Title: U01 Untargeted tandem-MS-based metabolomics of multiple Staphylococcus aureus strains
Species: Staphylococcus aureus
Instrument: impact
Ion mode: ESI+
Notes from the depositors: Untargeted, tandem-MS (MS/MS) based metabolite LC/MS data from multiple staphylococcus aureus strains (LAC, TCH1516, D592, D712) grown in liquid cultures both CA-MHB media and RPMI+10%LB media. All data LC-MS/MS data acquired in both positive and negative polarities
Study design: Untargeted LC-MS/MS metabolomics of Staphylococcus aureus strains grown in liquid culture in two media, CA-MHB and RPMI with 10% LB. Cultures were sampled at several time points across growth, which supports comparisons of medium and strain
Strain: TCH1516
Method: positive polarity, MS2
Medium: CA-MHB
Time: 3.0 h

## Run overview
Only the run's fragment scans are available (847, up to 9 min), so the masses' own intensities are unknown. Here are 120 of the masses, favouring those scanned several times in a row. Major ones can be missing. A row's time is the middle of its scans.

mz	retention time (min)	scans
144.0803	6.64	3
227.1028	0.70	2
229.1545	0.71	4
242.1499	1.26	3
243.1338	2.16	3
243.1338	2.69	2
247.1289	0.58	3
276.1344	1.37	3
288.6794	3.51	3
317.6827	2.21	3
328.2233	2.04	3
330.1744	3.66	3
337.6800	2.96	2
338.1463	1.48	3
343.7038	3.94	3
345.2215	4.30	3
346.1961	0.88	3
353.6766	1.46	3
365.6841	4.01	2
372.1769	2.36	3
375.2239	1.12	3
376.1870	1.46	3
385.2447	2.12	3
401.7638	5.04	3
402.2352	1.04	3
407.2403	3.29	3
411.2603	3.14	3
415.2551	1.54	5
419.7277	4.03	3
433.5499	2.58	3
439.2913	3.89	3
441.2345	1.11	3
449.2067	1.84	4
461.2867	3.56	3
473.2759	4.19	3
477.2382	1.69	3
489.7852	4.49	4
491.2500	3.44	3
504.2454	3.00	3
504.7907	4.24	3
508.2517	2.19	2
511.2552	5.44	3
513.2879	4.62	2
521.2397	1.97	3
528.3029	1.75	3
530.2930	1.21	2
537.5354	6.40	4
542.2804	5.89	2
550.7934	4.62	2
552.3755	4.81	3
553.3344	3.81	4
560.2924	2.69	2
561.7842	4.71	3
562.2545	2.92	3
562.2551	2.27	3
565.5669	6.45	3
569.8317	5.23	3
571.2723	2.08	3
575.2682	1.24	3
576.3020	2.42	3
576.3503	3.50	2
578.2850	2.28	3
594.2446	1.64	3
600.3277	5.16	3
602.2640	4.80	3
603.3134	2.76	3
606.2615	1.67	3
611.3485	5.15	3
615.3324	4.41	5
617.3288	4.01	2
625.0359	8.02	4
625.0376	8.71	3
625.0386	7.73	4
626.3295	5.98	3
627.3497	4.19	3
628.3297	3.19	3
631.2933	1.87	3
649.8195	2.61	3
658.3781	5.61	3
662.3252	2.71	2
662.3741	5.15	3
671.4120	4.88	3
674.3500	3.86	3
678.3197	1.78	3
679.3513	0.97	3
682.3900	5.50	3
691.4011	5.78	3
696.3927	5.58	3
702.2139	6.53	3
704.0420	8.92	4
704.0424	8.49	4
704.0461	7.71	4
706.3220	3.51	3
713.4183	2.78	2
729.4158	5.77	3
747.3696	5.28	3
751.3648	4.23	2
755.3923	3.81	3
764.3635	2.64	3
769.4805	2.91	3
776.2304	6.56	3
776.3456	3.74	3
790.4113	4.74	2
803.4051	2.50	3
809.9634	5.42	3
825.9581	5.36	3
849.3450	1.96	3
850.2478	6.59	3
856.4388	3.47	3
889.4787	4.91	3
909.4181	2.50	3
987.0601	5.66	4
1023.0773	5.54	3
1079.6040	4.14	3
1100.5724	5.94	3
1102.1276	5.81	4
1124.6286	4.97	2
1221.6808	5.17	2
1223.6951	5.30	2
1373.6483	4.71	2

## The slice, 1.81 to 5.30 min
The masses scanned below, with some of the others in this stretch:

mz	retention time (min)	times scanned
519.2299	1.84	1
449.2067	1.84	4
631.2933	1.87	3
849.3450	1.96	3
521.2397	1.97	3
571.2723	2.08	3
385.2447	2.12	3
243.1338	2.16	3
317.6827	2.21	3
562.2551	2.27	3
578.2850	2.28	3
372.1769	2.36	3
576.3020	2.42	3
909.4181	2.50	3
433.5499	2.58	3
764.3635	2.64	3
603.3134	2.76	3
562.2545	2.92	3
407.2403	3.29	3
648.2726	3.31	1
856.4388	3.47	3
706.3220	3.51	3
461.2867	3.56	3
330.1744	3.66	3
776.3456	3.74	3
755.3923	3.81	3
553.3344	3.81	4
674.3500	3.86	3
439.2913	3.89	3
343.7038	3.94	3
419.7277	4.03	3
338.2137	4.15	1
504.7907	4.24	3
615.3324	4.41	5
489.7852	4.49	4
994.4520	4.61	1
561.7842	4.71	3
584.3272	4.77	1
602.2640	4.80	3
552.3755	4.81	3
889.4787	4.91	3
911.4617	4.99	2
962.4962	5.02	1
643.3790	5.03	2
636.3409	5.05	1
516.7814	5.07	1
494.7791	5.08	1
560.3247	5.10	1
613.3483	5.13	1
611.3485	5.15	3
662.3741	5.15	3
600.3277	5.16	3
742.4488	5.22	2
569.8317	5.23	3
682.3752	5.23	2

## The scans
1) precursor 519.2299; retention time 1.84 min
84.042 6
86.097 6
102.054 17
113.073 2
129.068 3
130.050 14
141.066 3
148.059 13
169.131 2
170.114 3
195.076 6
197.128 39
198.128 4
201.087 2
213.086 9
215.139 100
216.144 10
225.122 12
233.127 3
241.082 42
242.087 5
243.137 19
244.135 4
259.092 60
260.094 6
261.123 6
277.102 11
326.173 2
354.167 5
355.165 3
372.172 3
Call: C21H35N4O11+; most likely C21H34N4O11 as [M+H]+. No structure assigned. (p = 0.90). Likely class: Polypeptides. This scan alone may not settle the call.
Peaks:
  86.097 C5H12N+
  102.054 C4H8NO2+
  130.050 C5H8NO3+
  195.076 C9H11N2O3+
  197.128 C10H17N2O2+
  213.086 C9H13N2O4+
  215.139 C10H19N2O3+
  225.122 C11H17N2O3+
  241.082 C10H13N2O5+
  243.137 C16H19O2+
  244.135 C15H18NO2+
  259.092 C10H15N2O6+
  261.123 C14H17N2O3+
  277.102 C10H17N2O7+
  354.167 C16H24N3O6+
Structure candidates for C21H34N4O11 [M+H]+, most likely first:
  CC(C)CC(NC(=O)C(N)CCC(=O)O)C(=O)NC(CCC(=O)O)C(=O)NC(CCC(=O)O)C(=O)O (in silico) (0.12)
  not listed (0.88)

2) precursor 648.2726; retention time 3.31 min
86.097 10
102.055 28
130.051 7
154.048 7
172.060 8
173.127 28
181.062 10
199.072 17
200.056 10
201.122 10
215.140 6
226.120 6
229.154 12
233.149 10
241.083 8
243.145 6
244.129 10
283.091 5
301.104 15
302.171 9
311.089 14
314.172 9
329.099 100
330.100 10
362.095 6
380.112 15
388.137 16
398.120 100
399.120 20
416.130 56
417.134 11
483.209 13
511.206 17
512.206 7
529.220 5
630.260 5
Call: Fragments with one fitting formula: 102.055 C4H8NO2+, 86.097 C5H12N+.

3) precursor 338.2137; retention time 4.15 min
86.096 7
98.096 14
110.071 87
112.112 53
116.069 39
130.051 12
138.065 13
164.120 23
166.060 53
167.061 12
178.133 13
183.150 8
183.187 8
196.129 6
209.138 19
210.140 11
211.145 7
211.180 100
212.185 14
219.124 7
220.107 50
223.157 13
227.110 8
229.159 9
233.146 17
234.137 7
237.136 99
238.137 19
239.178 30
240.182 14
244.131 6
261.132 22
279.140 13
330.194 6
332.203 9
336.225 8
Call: Losses from the precursor: C3H9N to 279.140. Fragments with one fitting formula: 112.112 C7H14N+, 98.096 C6H12N+, 86.096 C5H12N+.

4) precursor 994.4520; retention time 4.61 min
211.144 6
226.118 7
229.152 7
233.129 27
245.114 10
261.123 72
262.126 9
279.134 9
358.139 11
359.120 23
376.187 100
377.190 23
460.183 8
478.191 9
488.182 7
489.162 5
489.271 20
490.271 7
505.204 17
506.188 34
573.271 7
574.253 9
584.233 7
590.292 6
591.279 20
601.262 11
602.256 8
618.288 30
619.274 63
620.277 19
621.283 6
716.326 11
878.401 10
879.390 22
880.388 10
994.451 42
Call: Best ion formula, uncertain: C47H64N9O15+. (p = 0.61).
Peaks:
  211.144 C11H19N2O2+
  226.118 C10H16N3O3+
  233.129 C13H17N2O2+
  261.123 C14H17N2O3+
  994.451 C47H64N9O15+ (precursor)

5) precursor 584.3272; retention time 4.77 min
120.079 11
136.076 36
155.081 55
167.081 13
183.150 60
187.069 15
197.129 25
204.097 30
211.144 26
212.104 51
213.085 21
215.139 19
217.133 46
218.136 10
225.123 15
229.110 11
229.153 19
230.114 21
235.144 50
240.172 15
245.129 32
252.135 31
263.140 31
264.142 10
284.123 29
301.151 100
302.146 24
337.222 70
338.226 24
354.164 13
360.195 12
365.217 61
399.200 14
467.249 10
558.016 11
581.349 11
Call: Unassigned.

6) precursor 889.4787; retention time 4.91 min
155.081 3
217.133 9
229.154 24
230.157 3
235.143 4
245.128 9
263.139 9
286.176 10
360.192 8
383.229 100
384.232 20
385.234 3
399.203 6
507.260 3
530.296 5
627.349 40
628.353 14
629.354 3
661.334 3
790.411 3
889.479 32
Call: Tentatively CCC(C)C(NC(=O)C1CCCN1C(=O)CNC(=O)C1CCCN1C(=O)C(Cc1ccccc1)NC(=O)C1CCCN1C(=O)C(Cc1ccc(O)cc1)NC(=O)C(N)C(C)C)C(=O)O or a related isomer (C46H64N8O10, [M+H]+). (p = 0.51). Likely class: Carboxylic acids and derivatives.
Peaks:
  217.133 C13H17N2O+
  229.154 C11H21N2O3+
  245.128 C14H17N2O2+
  263.139 C14H19N2O3+
  889.479 C46H65N8O10+ (precursor)
Structure candidates for C46H64N8O10 [M+H]+, most likely first:
  CCC(C)C(NC(=O)C1CCCN1C(=O)CNC(=O)C1CCCN1C(=O)C(Cc1ccccc1)NC(=O)C1CCCN1C(=O)C(Cc1ccc(O)cc1)NC(=O)C(N)C(C)C)C(=O)O (0.38)
  not listed (0.62)

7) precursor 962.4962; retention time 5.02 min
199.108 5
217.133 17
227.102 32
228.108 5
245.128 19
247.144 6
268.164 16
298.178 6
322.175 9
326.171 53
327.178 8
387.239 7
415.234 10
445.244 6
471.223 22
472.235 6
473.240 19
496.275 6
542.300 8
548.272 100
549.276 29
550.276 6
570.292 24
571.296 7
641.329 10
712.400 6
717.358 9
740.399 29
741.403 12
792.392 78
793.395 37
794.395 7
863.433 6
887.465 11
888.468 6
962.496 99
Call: C48H68N9O12+; most likely C48H67N9O12 as [M+H]+. No structure assigned. (p = 0.85). Likely class: Carboxylic acids and derivatives.
Peaks:
  199.108 C9H15N2O3+
  217.133 C13H17N2O+
  245.128 C14H17N2O2+
  247.144 C14H19N2O2+
  863.433 C43H59N8O11+
  887.465 C46H63N8O10+
  962.496 C48H68N9O12+ (precursor)
Structure candidates for C48H67N9O12 [M+H]+, most likely first:
  CC(NC(=O)C(N)C(C)C)C(=O)N1CCCC1C(=O)NC(Cc1ccccc1)C(=O)N1CCCC1C(=O)NC(CCC(=O)O)C(=O)NC(C(=O)NC(Cc1ccccc1)C(=O)NCC(=O)O)C(C)C (in silico) (0.14)
  not listed (0.86)

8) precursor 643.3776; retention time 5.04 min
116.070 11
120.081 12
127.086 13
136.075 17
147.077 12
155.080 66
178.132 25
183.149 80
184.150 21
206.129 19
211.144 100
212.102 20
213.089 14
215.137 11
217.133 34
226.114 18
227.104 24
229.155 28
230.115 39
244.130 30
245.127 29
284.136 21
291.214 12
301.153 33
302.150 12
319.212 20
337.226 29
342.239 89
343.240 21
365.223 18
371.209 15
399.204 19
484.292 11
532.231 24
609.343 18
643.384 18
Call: C33H51N6O7+; most likely C33H50N6O7 as [M+H]+. No structure assigned. (p = 0.81). Likely class: Polypeptides.
Peaks:
  116.070 C5H10NO2+
  120.081 C8H10N+
  127.086 C6H11N2O+
  136.075 C8H10NO+
  147.077 C5H11N2O3+
  155.080 C7H11N2O2+
  178.132 C10H16N3+
  183.149 C10H19N2O+
  206.129 C11H16N3O+
  211.144 C11H19N2O2+
  212.102 C9H14N3O3+
  213.089 C10H9N6+
  217.133 C13H17N2O+
  226.114 C5H16N5O5+
  229.155 C11H21N2O3+
  244.130 C10H18N3O4+
  245.127 C14H17N2O2+
  301.153 C17H21N2O3+
  302.150 C16H20N3O3+
  337.226 C22H29N2O+
  342.239 C17H32N3O4+
  365.223 C23H29N2O2+
  399.204 C21H27N4O4+
  609.343 C32H45N6O6+
  643.384 C33H51N6O7+ (precursor)
Structure candidates for C33H50N6O7 [M+H]+, most likely first:
  CCC(C)C(NC(=O)C(NC(=O)C1CCCN1C(=O)C(Cc1ccccc1)NC(=O)C1CCCN1C(=O)CN)C(C)CC)C(=O)O (0.09)
  CCC(C)C(NC(=O)C1CCCN1C(=O)C(Cc1ccccc1)NC(=O)C1CCCN1C(=O)CN)C(=O)NC(CC(C)C)C(=O)O (0.03)
  not listed (0.88)

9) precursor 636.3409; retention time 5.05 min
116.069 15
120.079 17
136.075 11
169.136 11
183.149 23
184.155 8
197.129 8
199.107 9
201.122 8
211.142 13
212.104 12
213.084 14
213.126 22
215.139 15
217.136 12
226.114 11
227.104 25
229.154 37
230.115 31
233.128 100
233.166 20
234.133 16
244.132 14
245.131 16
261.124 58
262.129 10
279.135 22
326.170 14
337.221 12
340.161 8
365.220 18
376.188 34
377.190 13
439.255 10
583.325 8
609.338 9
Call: C34H46N5O7+; most likely C34H45N5O7 as [M+H]+. No structure assigned. This scan alone may not settle the call. (p = 0.86).
Peaks:
  116.069 C5H10NO2+
  120.079 C8H10N+
  136.075 C8H10NO+
  183.149 C10H19N2O+
  197.129 C10H17N2O2+
  199.107 C9H15N2O3+
  212.104 C9H14N3O3+
  215.139 C10H19N2O3+
  226.114 C5H16N5O5+
  227.104 C10H15N2O4+
  229.154 C11H21N2O3+
  233.128 C13H17N2O2+
  233.166 C14H21N2O+
  244.132 C15H18NO2+
  245.131 C19H17+
  261.124 C14H17N2O3+
  326.170 C15H24N3O5+
  340.161 C14H22N5O5+

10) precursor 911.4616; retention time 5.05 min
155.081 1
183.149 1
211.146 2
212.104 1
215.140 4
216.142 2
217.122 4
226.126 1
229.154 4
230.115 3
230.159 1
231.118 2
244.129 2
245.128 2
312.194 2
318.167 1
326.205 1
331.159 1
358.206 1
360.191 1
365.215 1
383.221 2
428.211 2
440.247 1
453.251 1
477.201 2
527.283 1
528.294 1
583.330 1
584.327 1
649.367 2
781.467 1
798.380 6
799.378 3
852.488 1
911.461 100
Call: Elutes with scan 6, and together they fit one molecule, C46H64N8O10, as [M+H]+ there and [M+Na]+ here. That would make the ion C46H64N8NaO10+.
Peaks:
  155.081 C7H11N2O2+
  183.149 C10H19N2O+
  217.122 C14H17O2+
  911.461 C46H64N8NaO10+ (precursor)

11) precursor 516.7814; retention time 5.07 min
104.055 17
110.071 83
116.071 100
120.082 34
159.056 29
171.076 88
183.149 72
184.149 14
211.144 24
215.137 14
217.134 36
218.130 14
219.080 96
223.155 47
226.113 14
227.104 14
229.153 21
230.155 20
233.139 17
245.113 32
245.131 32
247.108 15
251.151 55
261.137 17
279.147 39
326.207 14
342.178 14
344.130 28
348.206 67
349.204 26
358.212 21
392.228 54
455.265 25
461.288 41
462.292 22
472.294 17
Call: Fragments with one fitting formula: 120.082 C8H10N+, 116.071 C5H10NO2+. Often a marker: 120.082 (phenylalanine immonium); isomers are possible.

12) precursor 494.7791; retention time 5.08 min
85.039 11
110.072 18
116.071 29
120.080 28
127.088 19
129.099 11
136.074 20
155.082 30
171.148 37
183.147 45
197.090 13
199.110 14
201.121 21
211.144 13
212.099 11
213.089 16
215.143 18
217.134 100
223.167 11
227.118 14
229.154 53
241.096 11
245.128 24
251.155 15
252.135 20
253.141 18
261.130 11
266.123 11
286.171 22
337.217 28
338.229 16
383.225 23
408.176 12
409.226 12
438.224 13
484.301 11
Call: Fragments with one fitting formula: 120.080 C8H10N+, 116.071 C5H10NO2+, 85.039 C3H5N2O+. Often a marker: 120.080 (phenylalanine immonium); isomers are possible.

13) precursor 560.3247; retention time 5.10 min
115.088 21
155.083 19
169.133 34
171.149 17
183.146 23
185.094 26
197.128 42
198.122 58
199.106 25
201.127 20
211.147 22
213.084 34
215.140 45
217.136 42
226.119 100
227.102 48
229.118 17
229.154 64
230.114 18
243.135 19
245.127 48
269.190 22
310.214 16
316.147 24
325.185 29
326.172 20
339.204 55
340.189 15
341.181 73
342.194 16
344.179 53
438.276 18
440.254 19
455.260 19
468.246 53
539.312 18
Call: Best ion formula, uncertain: C25H46N5O9+. This spectrum alone may not be enough to confirm it. (p = 0.53).
Peaks:
  169.133 C9H17N2O+
  171.149 C9H19N2O+
  197.128 C10H17N2O2+
  198.122 C9H16N3O2+
  201.127 C14H17O+
  211.147 C16H19+
  215.140 C10H19N2O3+
  227.102 C10H15N2O4+
  229.118 C10H17N2O4+
  229.154 C11H21N2O3+
  243.135 C11H19N2O4+
  245.127 C14H17N2O2+
  269.190 C19H25O+
  310.214 C16H28N3O3+
  316.147 C8H22N5O8+
  326.172 C15H24N3O5+
  339.204 C16H27N4O4+
  340.189 C16H26N3O5+
  438.276 C19H40N3O8+

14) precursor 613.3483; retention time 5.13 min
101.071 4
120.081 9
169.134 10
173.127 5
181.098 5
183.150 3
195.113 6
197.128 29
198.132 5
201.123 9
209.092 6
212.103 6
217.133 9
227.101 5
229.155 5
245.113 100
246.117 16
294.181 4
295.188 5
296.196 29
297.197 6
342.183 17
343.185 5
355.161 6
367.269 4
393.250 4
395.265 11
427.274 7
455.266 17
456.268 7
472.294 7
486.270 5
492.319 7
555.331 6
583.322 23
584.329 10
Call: Best ion formula, uncertain: C29H49N4O10+. (p = 0.51).
Peaks:
  101.071 C4H9N2O+
  120.081 C8H10N+
  169.134 C9H17N2O+
  173.127 C8H17N2O2+
  181.098 C9H13N2O2+
  195.113 C10H15N2O2+
  197.128 C10H17N2O2+
  201.123 C9H17N2O3+
  209.092 C10H13N2O3+
  212.103 C9H14N3O3+
  217.133 C13H17N2O+
  227.101 C10H15N2O4+
  229.155 C11H21N2O3+
  245.113 C10H17N2O5+
  296.196 C15H26N3O3+
  427.274 C17H39N4O8+
  486.270 C24H40NO9+
  555.331 C28H47N2O9+

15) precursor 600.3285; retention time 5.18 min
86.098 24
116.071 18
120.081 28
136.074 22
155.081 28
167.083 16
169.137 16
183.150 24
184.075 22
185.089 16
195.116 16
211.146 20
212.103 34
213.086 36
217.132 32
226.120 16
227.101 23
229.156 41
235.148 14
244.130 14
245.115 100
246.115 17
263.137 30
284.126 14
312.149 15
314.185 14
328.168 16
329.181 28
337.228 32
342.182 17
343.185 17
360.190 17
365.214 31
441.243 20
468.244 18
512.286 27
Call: Best ion formula, uncertain: C30H51NO9P+. This spectrum alone may not be enough to confirm it. (p = 0.65).
Peaks:
  116.071 C5H10NO2+
  120.081 C8H10N+
  167.083 C6H16O3P+
  184.075 C12H10NO+
  195.116 C15H15+
  212.103 C7H19NO4P+
  226.120 C8H21NO4P+
  235.148 C18H19+
  244.130 C8H23NO5P+
  314.185 C16H29NO3P+
  342.182 C17H29NO4P+
  343.185 C14H32O7P+

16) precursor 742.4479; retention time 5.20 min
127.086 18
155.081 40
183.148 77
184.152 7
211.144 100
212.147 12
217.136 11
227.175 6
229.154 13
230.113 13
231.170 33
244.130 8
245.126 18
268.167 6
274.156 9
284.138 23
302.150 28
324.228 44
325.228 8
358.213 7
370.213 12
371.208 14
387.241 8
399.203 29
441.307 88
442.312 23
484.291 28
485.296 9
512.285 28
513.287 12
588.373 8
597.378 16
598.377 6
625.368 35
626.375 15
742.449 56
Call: Tentatively CCC(C)C(NC(=O)C(NC(=O)C1CCCN1C(=O)C(Cc1ccccc1)NC(=O)C1CCCN1C(=O)CN)C(C)CC)C(=O)NC(C(=O)O)C(C)C or a related isomer (C38H59N7O8, [M+H]+). (p = 0.52). Likely class: Polypeptides.
Peaks:
  127.086 C6H11N2O+
  155.081 C7H11N2O2+
  183.148 C10H19N2O+
  211.144 C11H19N2O2+
  227.175 C12H23N2O2+
  229.154 C11H21N2O3+
  231.170 C11H23N2O3+
  284.138 C16H18N3O2+
  302.150 C16H20N3O3+
  324.228 C17H30N3O3+
  358.213 C20H28N3O3+
  626.375 C35H52N3O7+
  742.449 C38H60N7O8+ (precursor)
Structure candidates for C38H59N7O8 [M+H]+, most likely first:
  CCC(C)C(NC(=O)C(NC(=O)C1CCCN1C(=O)C(Cc1ccccc1)NC(=O)C1CCCN1C(=O)CN)C(C)CC)C(=O)NC(C(=O)O)C(C)C (0.42)
  CCC(C)C(NC(=O)C1CCCN1C(=O)C(Cc1ccccc1)NC(=O)C1CCCN1C(=O)CN)C(=O)NC(CC(C)C)C(=O)NC(C(=O)O)C(C)C (0.12)
  not listed (0.46)

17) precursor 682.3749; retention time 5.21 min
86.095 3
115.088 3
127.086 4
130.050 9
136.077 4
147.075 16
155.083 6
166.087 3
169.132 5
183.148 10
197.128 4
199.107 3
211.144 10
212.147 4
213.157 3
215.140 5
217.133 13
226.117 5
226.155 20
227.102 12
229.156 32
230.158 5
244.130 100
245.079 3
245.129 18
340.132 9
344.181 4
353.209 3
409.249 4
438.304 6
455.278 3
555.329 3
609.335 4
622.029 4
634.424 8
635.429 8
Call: Fragments with one fitting formula: 147.075 C5H11N2O3+, 130.050 C5H8NO3+.

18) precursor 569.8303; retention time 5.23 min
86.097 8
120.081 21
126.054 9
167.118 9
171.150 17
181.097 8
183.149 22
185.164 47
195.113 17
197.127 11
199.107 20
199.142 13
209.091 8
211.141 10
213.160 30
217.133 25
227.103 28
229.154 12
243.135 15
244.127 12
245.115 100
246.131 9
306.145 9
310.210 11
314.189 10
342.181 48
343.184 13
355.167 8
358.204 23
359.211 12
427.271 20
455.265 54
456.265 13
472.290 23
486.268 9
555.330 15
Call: Fragments with one fitting formula: 171.150 C9H19N2O+, 120.081 C8H10N+, 86.097 C5H12N+. Often a marker: 120.081 (phenylalanine immonium); isomers are possible.

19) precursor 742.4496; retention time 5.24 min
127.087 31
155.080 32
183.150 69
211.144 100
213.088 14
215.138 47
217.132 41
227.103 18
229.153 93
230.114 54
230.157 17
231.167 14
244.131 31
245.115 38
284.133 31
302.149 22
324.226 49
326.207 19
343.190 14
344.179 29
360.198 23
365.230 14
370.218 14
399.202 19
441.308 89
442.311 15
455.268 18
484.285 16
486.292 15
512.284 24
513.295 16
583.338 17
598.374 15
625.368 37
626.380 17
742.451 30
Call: Tentatively CCC(C)C(NC(=O)C(NC(=O)C1CCCN1C(=O)C(Cc1ccccc1)NC(=O)C1CCCN1C(=O)CN)C(C)CC)C(=O)NC(C(=O)O)C(C)C or a related isomer (C38H59N7O8, [M+H]+). (p = 0.52).
Peaks:
  127.087 C6H11N2O+
  183.150 C10H19N2O+
  211.144 C11H19N2O2+
  215.138 C10H19N2O3+
  229.153 C11H21N2O3+
  302.149 C16H20N3O3+
  484.285 C21H38N7O6+
  583.338 C33H47N2O7+
  742.451 C38H60N7O8+ (precursor)
Structure candidates for C38H59N7O8 [M+H]+, most likely first:
  CCC(C)C(NC(=O)C(NC(=O)C1CCCN1C(=O)C(Cc1ccccc1)NC(=O)C1CCCN1C(=O)CN)C(C)CC)C(=O)NC(C(=O)O)C(C)C (0.23)
  CCC(C)C(NC(=O)C1CCCN1C(=O)C(Cc1ccccc1)NC(=O)C1CCCN1C(=O)CN)C(=O)NC(CC(C)C)C(=O)NC(C(=O)O)C(C)C (0.16)
  not listed (0.61)

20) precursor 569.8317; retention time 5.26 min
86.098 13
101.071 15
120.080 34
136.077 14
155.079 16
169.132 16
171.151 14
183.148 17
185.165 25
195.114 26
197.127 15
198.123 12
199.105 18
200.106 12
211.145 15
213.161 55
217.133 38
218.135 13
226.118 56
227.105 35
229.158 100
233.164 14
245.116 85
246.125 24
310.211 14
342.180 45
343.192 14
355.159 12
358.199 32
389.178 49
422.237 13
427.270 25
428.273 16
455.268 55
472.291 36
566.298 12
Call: Fragments with one fitting formula: 101.071 C4H9N2O+, 86.098 C5H12N+.

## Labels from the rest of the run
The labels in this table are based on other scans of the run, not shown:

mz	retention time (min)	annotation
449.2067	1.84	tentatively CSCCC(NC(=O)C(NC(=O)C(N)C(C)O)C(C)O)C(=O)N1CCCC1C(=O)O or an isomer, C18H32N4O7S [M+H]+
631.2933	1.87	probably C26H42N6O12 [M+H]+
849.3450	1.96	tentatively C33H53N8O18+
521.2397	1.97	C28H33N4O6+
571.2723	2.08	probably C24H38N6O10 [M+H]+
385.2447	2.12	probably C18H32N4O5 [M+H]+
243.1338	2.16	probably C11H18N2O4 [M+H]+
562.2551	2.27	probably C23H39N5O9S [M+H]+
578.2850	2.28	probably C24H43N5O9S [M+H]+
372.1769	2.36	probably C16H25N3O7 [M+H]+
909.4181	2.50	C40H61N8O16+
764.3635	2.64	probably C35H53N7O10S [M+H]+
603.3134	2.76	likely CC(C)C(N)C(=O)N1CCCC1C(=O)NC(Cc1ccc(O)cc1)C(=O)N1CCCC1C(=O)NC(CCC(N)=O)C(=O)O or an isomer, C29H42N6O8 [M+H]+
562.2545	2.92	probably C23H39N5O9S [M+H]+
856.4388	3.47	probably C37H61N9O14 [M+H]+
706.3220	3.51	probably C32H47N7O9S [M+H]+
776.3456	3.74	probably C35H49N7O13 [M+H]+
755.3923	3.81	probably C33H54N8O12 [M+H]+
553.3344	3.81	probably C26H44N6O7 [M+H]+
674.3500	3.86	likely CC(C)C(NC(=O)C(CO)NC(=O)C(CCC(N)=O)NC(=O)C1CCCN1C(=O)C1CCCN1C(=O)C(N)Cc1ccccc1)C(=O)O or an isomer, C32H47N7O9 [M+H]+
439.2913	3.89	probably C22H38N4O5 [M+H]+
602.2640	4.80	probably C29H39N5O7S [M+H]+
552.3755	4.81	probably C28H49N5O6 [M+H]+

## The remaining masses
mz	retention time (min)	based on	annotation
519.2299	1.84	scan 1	probably C21H34N4O11 [M+H]+
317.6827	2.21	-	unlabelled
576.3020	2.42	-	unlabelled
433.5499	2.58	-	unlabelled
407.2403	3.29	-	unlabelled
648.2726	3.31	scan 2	unlabelled
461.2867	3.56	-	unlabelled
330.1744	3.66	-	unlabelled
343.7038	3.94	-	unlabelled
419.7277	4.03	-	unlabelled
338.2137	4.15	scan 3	unlabelled
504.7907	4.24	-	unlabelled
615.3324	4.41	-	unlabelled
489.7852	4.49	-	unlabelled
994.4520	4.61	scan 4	tentatively C47H64N9O15+
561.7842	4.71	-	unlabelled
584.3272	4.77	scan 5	unlabelled
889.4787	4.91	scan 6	tentatively CCC(C)C(NC(=O)C1CCCN1C(=O)CNC(=O)C1CCCN1C(=O)C(Cc1ccccc1)NC(=O)C1CCCN1C(=O)C(Cc1ccc(O)cc1)NC(=O)C(N)C(C)C)C(=O)O or an isomer, C46H64N8O10 [M+H]+
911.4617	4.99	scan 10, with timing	probably [M+Na]+ of the molecule that gives 889.4787 (C46H64N8O10)
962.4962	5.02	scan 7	probably C48H67N9O12 [M+H]+
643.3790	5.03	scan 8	probably C33H50N6O7 [M+H]+
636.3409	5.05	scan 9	probably C34H45N5O7 [M+H]+
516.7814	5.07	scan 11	unlabelled
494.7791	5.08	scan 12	unlabelled
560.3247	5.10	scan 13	tentatively C25H46N5O9+
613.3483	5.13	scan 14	tentatively C29H49N4O10+
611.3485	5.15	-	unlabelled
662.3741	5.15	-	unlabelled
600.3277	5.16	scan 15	tentatively C30H51NO9P+
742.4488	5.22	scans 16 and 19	tentatively CCC(C)C(NC(=O)C(NC(=O)C1CCCN1C(=O)C(Cc1ccccc1)NC(=O)C1CCCN1C(=O)CN)C(C)CC)C(=O)NC(C(=O)O)C(C)C or an isomer, C38H59N7O8 [M+H]+
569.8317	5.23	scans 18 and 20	unlabelled
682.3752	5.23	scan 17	unlabelled

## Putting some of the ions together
- At 4.91 min, 2 masses probably come from one molecule, tentatively CCC(C)C(NC(=O)C1CCCN1C(=O)CNC(=O)C1CCCN1C(=O)C(Cc1ccccc1)NC(=O)C1CCCN1C(=O)C(Cc1ccc(O)cc1)NC(=O)C(N)C(C)C)C(=O)O or an isomer (C46H64N8O10): 889.4787 [M+H]+ and 911.4617 [M+Na]+.